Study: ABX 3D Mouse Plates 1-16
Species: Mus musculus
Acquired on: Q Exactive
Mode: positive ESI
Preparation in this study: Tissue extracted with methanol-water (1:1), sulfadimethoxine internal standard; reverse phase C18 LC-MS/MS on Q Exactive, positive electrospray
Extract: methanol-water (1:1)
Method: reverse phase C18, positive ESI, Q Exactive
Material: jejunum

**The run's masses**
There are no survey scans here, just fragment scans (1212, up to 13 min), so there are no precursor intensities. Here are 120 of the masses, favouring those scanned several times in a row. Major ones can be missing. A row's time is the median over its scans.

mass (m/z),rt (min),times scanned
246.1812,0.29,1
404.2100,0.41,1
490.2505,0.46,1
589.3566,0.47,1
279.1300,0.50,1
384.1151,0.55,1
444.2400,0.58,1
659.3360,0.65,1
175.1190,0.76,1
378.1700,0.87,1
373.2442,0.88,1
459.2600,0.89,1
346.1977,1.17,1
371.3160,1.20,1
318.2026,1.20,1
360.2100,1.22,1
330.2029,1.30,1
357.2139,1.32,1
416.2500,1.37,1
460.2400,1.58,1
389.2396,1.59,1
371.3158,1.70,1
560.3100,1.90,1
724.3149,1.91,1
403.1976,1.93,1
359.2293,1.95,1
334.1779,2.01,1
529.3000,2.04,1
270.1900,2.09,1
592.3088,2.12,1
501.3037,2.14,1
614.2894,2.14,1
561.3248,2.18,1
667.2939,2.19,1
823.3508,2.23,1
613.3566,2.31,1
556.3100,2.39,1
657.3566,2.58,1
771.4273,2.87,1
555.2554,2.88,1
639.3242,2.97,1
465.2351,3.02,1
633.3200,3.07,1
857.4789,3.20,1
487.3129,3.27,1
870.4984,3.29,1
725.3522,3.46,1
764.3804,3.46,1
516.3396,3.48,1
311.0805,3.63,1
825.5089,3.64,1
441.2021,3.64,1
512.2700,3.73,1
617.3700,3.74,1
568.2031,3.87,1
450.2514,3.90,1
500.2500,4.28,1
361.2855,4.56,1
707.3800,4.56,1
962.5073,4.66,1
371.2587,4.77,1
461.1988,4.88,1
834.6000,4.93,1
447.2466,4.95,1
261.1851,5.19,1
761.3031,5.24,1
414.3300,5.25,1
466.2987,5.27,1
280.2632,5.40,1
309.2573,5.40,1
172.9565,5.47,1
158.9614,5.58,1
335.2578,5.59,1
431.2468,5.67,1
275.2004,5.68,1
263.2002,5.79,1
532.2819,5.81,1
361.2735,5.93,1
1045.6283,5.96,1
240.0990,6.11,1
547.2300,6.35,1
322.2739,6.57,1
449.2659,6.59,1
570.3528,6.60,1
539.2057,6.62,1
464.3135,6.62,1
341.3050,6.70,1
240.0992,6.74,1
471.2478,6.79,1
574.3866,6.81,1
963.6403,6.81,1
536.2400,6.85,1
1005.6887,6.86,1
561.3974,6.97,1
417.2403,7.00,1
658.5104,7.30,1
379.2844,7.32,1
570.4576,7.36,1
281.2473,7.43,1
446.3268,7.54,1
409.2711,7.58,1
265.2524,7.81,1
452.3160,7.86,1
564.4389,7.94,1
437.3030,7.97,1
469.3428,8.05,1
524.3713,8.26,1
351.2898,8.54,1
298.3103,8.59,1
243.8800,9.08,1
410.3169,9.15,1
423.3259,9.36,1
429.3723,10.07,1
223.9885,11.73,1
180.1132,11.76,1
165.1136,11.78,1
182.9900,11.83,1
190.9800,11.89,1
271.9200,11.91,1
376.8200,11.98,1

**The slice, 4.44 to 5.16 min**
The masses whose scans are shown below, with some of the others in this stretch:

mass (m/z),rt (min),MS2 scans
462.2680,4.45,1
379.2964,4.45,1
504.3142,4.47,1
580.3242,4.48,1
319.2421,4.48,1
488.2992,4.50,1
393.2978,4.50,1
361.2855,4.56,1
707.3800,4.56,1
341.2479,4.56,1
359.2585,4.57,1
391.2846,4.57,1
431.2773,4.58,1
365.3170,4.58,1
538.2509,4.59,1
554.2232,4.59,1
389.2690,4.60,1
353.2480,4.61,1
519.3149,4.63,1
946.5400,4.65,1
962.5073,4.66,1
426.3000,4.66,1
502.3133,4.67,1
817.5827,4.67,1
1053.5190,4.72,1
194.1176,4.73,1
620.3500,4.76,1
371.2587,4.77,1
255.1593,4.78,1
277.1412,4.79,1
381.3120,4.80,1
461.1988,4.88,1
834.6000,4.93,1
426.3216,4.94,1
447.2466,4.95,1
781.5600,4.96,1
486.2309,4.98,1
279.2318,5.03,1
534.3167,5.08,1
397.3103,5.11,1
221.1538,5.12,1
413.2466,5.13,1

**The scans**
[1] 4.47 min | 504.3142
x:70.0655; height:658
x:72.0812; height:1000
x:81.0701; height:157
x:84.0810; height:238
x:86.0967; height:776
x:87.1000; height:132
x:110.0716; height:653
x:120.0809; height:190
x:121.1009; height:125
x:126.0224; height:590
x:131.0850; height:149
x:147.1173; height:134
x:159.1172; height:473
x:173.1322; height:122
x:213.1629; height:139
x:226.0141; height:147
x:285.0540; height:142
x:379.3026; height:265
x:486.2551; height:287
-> The ion is C29H46NO4S+. This ion alone may not settle the call. Estimated probability 0.95.
Peak assignments:
70.0655 = C4H8N+
72.0812 = C4H10N+
81.0701 = C6H9+
84.0810 = C5H10N+
86.0967 = C5H12N+
120.0809 = C8H10N+
121.1009 = C9H13+
126.0224 = C2H8NO3S+
131.0850 = C10H11+
147.1173 = C11H15+
159.1172 = C12H15+
173.1322 = C13H17+
379.3026 = C24H43OS+

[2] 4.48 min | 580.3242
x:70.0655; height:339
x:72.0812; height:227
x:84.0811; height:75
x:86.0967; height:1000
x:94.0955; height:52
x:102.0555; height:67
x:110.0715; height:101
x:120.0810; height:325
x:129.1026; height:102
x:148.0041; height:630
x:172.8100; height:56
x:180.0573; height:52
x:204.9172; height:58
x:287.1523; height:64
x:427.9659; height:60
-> Fragments with one fitting formula: 120.0810 C8H10N+, 110.0715 C5H8N3+, 102.0555 C4H8NO2+, 86.0967 C5H12N+, 84.0811 C5H10N+, 72.0812 C4H10N+, 70.0655 C4H8N+.

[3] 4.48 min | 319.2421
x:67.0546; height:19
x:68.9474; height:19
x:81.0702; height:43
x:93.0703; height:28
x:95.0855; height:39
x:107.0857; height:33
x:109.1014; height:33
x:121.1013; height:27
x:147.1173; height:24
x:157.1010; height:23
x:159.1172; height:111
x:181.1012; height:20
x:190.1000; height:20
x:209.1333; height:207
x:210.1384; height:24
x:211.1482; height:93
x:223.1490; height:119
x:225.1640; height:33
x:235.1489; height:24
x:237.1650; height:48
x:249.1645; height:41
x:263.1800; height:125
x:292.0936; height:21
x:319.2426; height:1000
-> Tentative composition C24H31+. This scan alone may not settle the call. Estimated probability 0.74.
Peak assignments:
67.0546 = C5H7+
81.0702 = C6H9+
93.0703 = C7H9+
95.0855 = C7H11+
107.0857 = C8H11+
109.1014 = C8H13+
121.1013 = C9H13+
147.1173 = C11H15+
157.1010 = C12H13+
159.1172 = C12H15+
181.1012 = C14H13+
209.1333 = C16H17+
211.1482 = C16H19+
223.1490 = C17H19+ loss of C7H12
225.1640 = C17H21+ loss of C7H10
235.1489 = C18H19+ loss of C6H12
237.1650 = C18H21+ loss of C6H10
249.1645 = C19H21+ loss of C5H10
263.1800 = C20H23+ loss of C4H8
319.2426 = C24H31+ precursor

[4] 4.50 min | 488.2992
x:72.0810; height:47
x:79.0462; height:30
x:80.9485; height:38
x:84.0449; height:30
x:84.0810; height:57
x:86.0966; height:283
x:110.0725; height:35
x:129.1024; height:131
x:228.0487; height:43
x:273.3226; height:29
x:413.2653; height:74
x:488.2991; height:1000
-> Ion C26H43NNaO6+, likely [M+Na]+ of C26H43NO6; structure open. Estimated probability 0.72. Likely class: Steroids and steroid derivatives. This scan alone may not settle the call.
Peak assignments:
72.0810 = C4H10N+
84.0449 = C4H6NO+
84.0810 = C5H10N+
86.0966 = C5H12N+
228.0487 = C7H11NNaO6+
413.2653 = C24H38NaO4+ loss of C2H5NO2
488.2991 = C26H43NNaO6+ precursor
Ranked candidates for C26H43NO6 [M+Na]+:
CC(CCC(=O)NCC(=O)O)C1CCC2C3CC(O)C4CC(O)CCC4(C)C3CC(O)C12C: 11%
glycocholic acid, CC(CCC(=O)NCC(=O)O)C1CCC2C3C(O)CC4CC(O)CCC4(C)C3CC(O)C12C: 8%
glycohyocholic acid, CC(CCC(=O)NCC(=O)O)C1CCC2C3C(O)C(O)C4CC(O)CCC4(C)C3CCC12C: 7%
CC(CCC(=O)NCC(=O)O)C1CCC2C3(O)CCC4CC(O)CCC4(C)C3CC(O)C12C: 6%
not listed: 68%

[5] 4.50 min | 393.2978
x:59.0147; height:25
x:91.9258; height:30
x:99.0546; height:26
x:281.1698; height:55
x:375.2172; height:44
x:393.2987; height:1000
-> The ion is C22H42NaO4+. This ion alone may not settle the call.

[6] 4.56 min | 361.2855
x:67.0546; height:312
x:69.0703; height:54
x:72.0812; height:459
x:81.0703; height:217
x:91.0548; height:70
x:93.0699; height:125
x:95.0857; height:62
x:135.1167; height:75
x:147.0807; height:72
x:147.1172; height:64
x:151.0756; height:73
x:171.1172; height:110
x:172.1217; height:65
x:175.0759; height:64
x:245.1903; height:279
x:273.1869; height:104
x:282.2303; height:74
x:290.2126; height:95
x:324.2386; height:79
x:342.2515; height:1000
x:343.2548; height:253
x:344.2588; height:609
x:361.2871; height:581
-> Tentative composition C22H37N2O2+. Estimated probability 0.54.
Peak assignments:
67.0546 = C5H7+
69.0703 = C5H9+
72.0812 = C4H10N+
81.0703 = C6H9+
91.0548 = C7H7+
93.0699 = C7H9+
95.0857 = C7H11+
135.1167 = C10H15+
147.0807 = C10H11O+
147.1172 = C11H15+
151.0756 = C9H11O2+
171.1172 = C13H15+
175.0759 = C11H11O2+
245.1903 = C17H25O+
290.2126 = C18H28NO2+ loss of C4H9N
344.2588 = C22H34NO2+ loss of NH3
361.2871 = C22H37N2O2+ precursor

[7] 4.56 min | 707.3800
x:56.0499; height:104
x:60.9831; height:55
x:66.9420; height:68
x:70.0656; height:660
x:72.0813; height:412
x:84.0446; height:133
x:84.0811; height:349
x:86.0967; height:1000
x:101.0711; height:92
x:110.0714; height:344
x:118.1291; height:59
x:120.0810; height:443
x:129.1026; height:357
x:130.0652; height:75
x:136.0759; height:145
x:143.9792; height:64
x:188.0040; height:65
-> Fragments with one fitting formula: 136.0759 C8H10NO+, 130.0652 C9H8N+, 120.0810 C8H10N+, 110.0714 C5H8N3+, 101.0711 C4H9N2O+, 86.0967 C5H12N+, 84.0811 C5H10N+, 84.0446 C4H6NO+, 72.0813 C4H10N+, 70.0656 C4H8N+, 56.0499 C3H6N+.

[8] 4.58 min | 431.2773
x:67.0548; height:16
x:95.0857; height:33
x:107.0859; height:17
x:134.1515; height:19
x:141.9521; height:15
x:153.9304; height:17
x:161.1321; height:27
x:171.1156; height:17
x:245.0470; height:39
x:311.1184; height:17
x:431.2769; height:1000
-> Ion C24H40NaO5+, likely [M+Na]+ of C24H40O5; structure open. This scan alone may not settle the call. Estimated probability 0.80.
Peak assignments:
67.0548 = C5H7+
95.0857 = C7H11+
107.0859 = C8H11+
161.1321 = C12H17+
431.2769 = C24H40NaO5+ precursor
Ranked candidates for C24H40O5 [M+Na]+:
cholic acid, CC(CCC(=O)O)C1CCC2C3C(O)CC4CC(O)CCC4(C)C3CC(O)C12C: 18%
CC(C(=O)OCCO)C1CCC2C3C(O)CC4CC(O)CCC4(C)C3CCC12C: 4%
3alpha,11beta,12beta-Trihydroxy-5beta-cholan-24-oic Acid, CC(CCC(=O)O)C1CCC2C3CCC4CC(O)CCC4(C)C3C(O)C(O)C12C: 3%
6a,12a-Dihydroxylithocholic acid, CC(CCC(=O)O)C1CCC2C3CC(O)C4CC(O)CCC4(C)C3CC(O)C12C: 3%
1,3,12-Trihydroxycholan-24-oic acid, CC(CCC(=O)O)C1CCC2C3CCC4CC(O)CC(O)C4(C)C3CC(O)C12C: 3%
not listed: 69%

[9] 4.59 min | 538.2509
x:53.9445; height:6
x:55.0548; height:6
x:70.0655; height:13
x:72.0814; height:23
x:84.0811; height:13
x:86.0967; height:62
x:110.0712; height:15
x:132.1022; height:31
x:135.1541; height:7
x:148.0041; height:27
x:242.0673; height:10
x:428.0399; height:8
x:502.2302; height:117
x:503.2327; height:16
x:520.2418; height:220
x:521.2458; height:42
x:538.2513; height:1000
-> Precursor loses H2O to 520.2418, 2 H2O to 502.2302. Fragments with one fitting formula: 132.1022 C6H14NO2+, 110.0712 C5H8N3+, 86.0967 C5H12N+, 84.0811 C5H10N+, 72.0814 C4H10N+, 70.0655 C4H8N+.

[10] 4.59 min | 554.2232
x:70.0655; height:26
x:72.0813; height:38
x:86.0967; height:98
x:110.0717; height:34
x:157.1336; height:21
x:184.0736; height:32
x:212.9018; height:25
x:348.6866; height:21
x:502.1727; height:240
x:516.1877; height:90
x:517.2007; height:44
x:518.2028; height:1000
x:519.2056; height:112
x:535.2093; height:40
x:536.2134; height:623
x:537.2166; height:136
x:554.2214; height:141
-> Precursor loses H2O to 536.2134, 2 H2O to 518.2028. Fragments with one fitting formula: 86.0967 C5H12N+.

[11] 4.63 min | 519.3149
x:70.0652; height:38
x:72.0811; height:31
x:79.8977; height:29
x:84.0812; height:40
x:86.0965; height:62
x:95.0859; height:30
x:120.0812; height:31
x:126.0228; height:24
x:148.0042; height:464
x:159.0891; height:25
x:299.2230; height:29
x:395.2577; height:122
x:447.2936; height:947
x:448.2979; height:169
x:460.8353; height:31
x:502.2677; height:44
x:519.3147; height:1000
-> Tentatively CCCCCCCOCCOCCOCCOCCOCCOCCOCCOCCC(=O)O (C24H48O10, [M+Na]+). This scan alone may not settle the call. Estimated probability 0.58.
Peak assignments:
447.2936 = C21H44NaO8+ loss of C3H4O2
519.3147 = C24H48NaO10+ precursor
Ranked candidates for C24H48O10 [M+Na]+:
CCCCCCCOCCOCCOCCOCCOCCOCCOCCOCCC(=O)O: 58%
not listed: 42%

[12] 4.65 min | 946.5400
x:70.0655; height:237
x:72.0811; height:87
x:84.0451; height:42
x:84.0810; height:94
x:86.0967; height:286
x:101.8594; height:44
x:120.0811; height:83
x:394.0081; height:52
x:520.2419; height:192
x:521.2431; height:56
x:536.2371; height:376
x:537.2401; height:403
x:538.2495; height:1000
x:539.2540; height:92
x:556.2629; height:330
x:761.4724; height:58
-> Fragments with one fitting formula: 120.0811 C8H10N+, 86.0967 C5H12N+, 84.0810 C5H10N+, 72.0811 C4H10N+, 70.0655 C4H8N+.

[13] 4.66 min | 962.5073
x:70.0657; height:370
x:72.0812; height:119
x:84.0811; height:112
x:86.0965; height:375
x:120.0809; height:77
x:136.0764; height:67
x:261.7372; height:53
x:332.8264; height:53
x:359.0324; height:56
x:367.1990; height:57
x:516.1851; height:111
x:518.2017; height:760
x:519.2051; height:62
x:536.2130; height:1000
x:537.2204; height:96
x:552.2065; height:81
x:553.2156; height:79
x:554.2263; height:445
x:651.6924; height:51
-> Fragments with one fitting formula: 136.0764 C8H10NO+, 120.0809 C8H10N+, 86.0965 C5H12N+, 84.0811 C5H10N+, 72.0812 C4H10N+, 70.0657 C4H8N+.

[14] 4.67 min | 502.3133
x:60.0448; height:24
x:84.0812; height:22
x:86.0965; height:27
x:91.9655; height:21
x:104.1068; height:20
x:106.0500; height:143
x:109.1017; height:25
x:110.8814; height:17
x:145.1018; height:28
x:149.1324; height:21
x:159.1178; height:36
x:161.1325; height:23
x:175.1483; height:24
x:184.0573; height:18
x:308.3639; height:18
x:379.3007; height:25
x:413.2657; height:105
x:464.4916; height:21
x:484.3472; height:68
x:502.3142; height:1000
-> Tentative composition C27H45NNaO6+. This scan alone may not settle the call. Estimated probability 0.83.
Peak assignments:
60.0448 = C2H6NO+
84.0812 = C5H10N+
86.0965 = C5H12N+
104.1068 = C5H14NO+
106.0500 = C3H8NO3+
109.1017 = C8H13+
145.1018 = C11H13+
149.1324 = C11H17+
159.1178 = C12H15+
161.1325 = C12H17+
175.1483 = C13H19+
413.2657 = C24H38NaO4+ loss of C3H7NO2
502.3142 = C27H45NNaO6+ precursor
Ranked candidates for C27H45NO6 [M+Na]+:
Ala-CA, CC(NC(=O)CCC(C)C1CCC2C3C(O)CC4CC(O)CCC4(C)C3CC(O)C12C)C(=O)O: 8%
COC(=O)CNC(=O)CCC(C)C1CCC2C3C(O)CC4CC(O)CCC4(C)C3CC(O)C12C (in silico): 3%
not listed: 89%

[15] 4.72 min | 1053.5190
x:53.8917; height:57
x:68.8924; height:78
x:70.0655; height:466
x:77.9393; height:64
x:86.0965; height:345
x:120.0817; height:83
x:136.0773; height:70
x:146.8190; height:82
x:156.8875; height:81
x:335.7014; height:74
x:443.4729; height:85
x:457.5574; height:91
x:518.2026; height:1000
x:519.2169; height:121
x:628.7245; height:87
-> Fragments with one fitting formula: 86.0965 C5H12N+, 70.0655 C4H8N+.

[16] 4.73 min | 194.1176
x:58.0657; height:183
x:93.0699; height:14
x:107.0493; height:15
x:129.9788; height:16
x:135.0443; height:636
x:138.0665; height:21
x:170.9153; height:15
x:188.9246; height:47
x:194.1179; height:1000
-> Tentatively (4-carboxyphenyl)methyl-trimethylazanium, C[N+](C)(C)Cc1ccc(C(=O)O)cc1 (C11H16NO2, [M]+). Estimated probability 0.57.
Peak assignments:
58.0657 = C3H8N+
135.0443 = C8H7O2+ loss of C3H9N
194.1179 = C11H16NO2+ precursor
Ranked candidates for C11H16NO2 [M]+:
(4-carboxyphenyl)methyl-trimethylazanium, C[N+](C)(C)Cc1ccc(C(=O)O)cc1: 57%
(3-carboxyphenyl)methyl-trimethylazanium, C[N+](C)(C)Cc1cccc(C(=O)O)c1: 6%
not listed: 37%

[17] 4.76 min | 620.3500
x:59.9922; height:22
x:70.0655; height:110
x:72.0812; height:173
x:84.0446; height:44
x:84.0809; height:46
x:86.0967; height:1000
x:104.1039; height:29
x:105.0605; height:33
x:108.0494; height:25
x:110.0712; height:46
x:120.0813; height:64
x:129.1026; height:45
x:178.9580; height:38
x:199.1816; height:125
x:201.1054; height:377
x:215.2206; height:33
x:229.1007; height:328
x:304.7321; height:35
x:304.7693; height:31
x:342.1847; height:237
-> Fragments with one fitting formula: 120.0813 C8H10N+, 86.0967 C5H12N+, 72.0812 C4H10N+, 70.0655 C4H8N+.

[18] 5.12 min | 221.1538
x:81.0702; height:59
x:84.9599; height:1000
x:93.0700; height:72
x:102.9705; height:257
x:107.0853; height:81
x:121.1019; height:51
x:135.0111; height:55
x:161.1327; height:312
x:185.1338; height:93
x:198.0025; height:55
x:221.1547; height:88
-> The ion is C14H21O2+. This scan alone may not settle the call. Some main peaks are unassigned, so the spectrum may be mixed.

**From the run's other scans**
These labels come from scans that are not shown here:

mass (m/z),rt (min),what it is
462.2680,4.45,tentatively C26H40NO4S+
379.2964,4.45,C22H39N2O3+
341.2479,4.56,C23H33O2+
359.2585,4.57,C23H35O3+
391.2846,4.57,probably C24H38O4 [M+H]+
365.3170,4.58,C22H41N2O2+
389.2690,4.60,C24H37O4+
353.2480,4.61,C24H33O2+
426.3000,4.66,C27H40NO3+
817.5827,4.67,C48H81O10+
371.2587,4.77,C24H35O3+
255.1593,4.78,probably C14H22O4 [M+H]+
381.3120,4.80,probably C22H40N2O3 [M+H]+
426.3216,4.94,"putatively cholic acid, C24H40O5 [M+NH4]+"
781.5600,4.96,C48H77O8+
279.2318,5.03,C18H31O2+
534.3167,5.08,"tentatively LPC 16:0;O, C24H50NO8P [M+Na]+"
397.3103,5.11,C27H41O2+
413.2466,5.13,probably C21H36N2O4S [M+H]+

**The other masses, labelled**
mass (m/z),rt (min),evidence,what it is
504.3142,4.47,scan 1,probably C29H46NO4S+
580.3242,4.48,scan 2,unassigned
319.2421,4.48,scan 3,tentatively C24H31+
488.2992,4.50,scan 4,probably C26H43NO6 [M+Na]+
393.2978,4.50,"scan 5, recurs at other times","probably C22H42NaO4+ (perhaps background, or a peak's tail)"
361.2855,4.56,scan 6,tentatively C22H37N2O2+
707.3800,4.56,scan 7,unassigned
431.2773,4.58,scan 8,probably C24H40O5 [M+Na]+
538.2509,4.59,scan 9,unassigned
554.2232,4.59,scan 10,unassigned
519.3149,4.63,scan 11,"tentatively CCCCCCCOCCOCCOCCOCCOCCOCCOCCOCCC(=O)O, C24H48O10 [M+Na]+, usually a lab contaminant"
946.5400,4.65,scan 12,unassigned
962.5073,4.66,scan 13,unassigned
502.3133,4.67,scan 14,tentatively C27H45NNaO6+
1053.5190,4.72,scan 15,unassigned
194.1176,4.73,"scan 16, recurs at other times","tentatively (4-carboxyphenyl)methyl-trimethylazanium, C11H16NO2 [M]+, usually a lab contaminant (perhaps background, or a peak's tail)"
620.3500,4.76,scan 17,unassigned
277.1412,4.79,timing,probably [M+Na]+ of the molecule that gives 255.1593 (C14H22O4)
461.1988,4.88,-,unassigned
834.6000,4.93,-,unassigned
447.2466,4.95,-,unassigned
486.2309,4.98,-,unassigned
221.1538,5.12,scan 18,probably C14H21O2+ (the spectrum may be mixed)

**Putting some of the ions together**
- At 4.78 min, 2 masses probably come from one molecule, C14H22O4: 255.1593 [M+H]+ and 277.1412 [M+Na]+.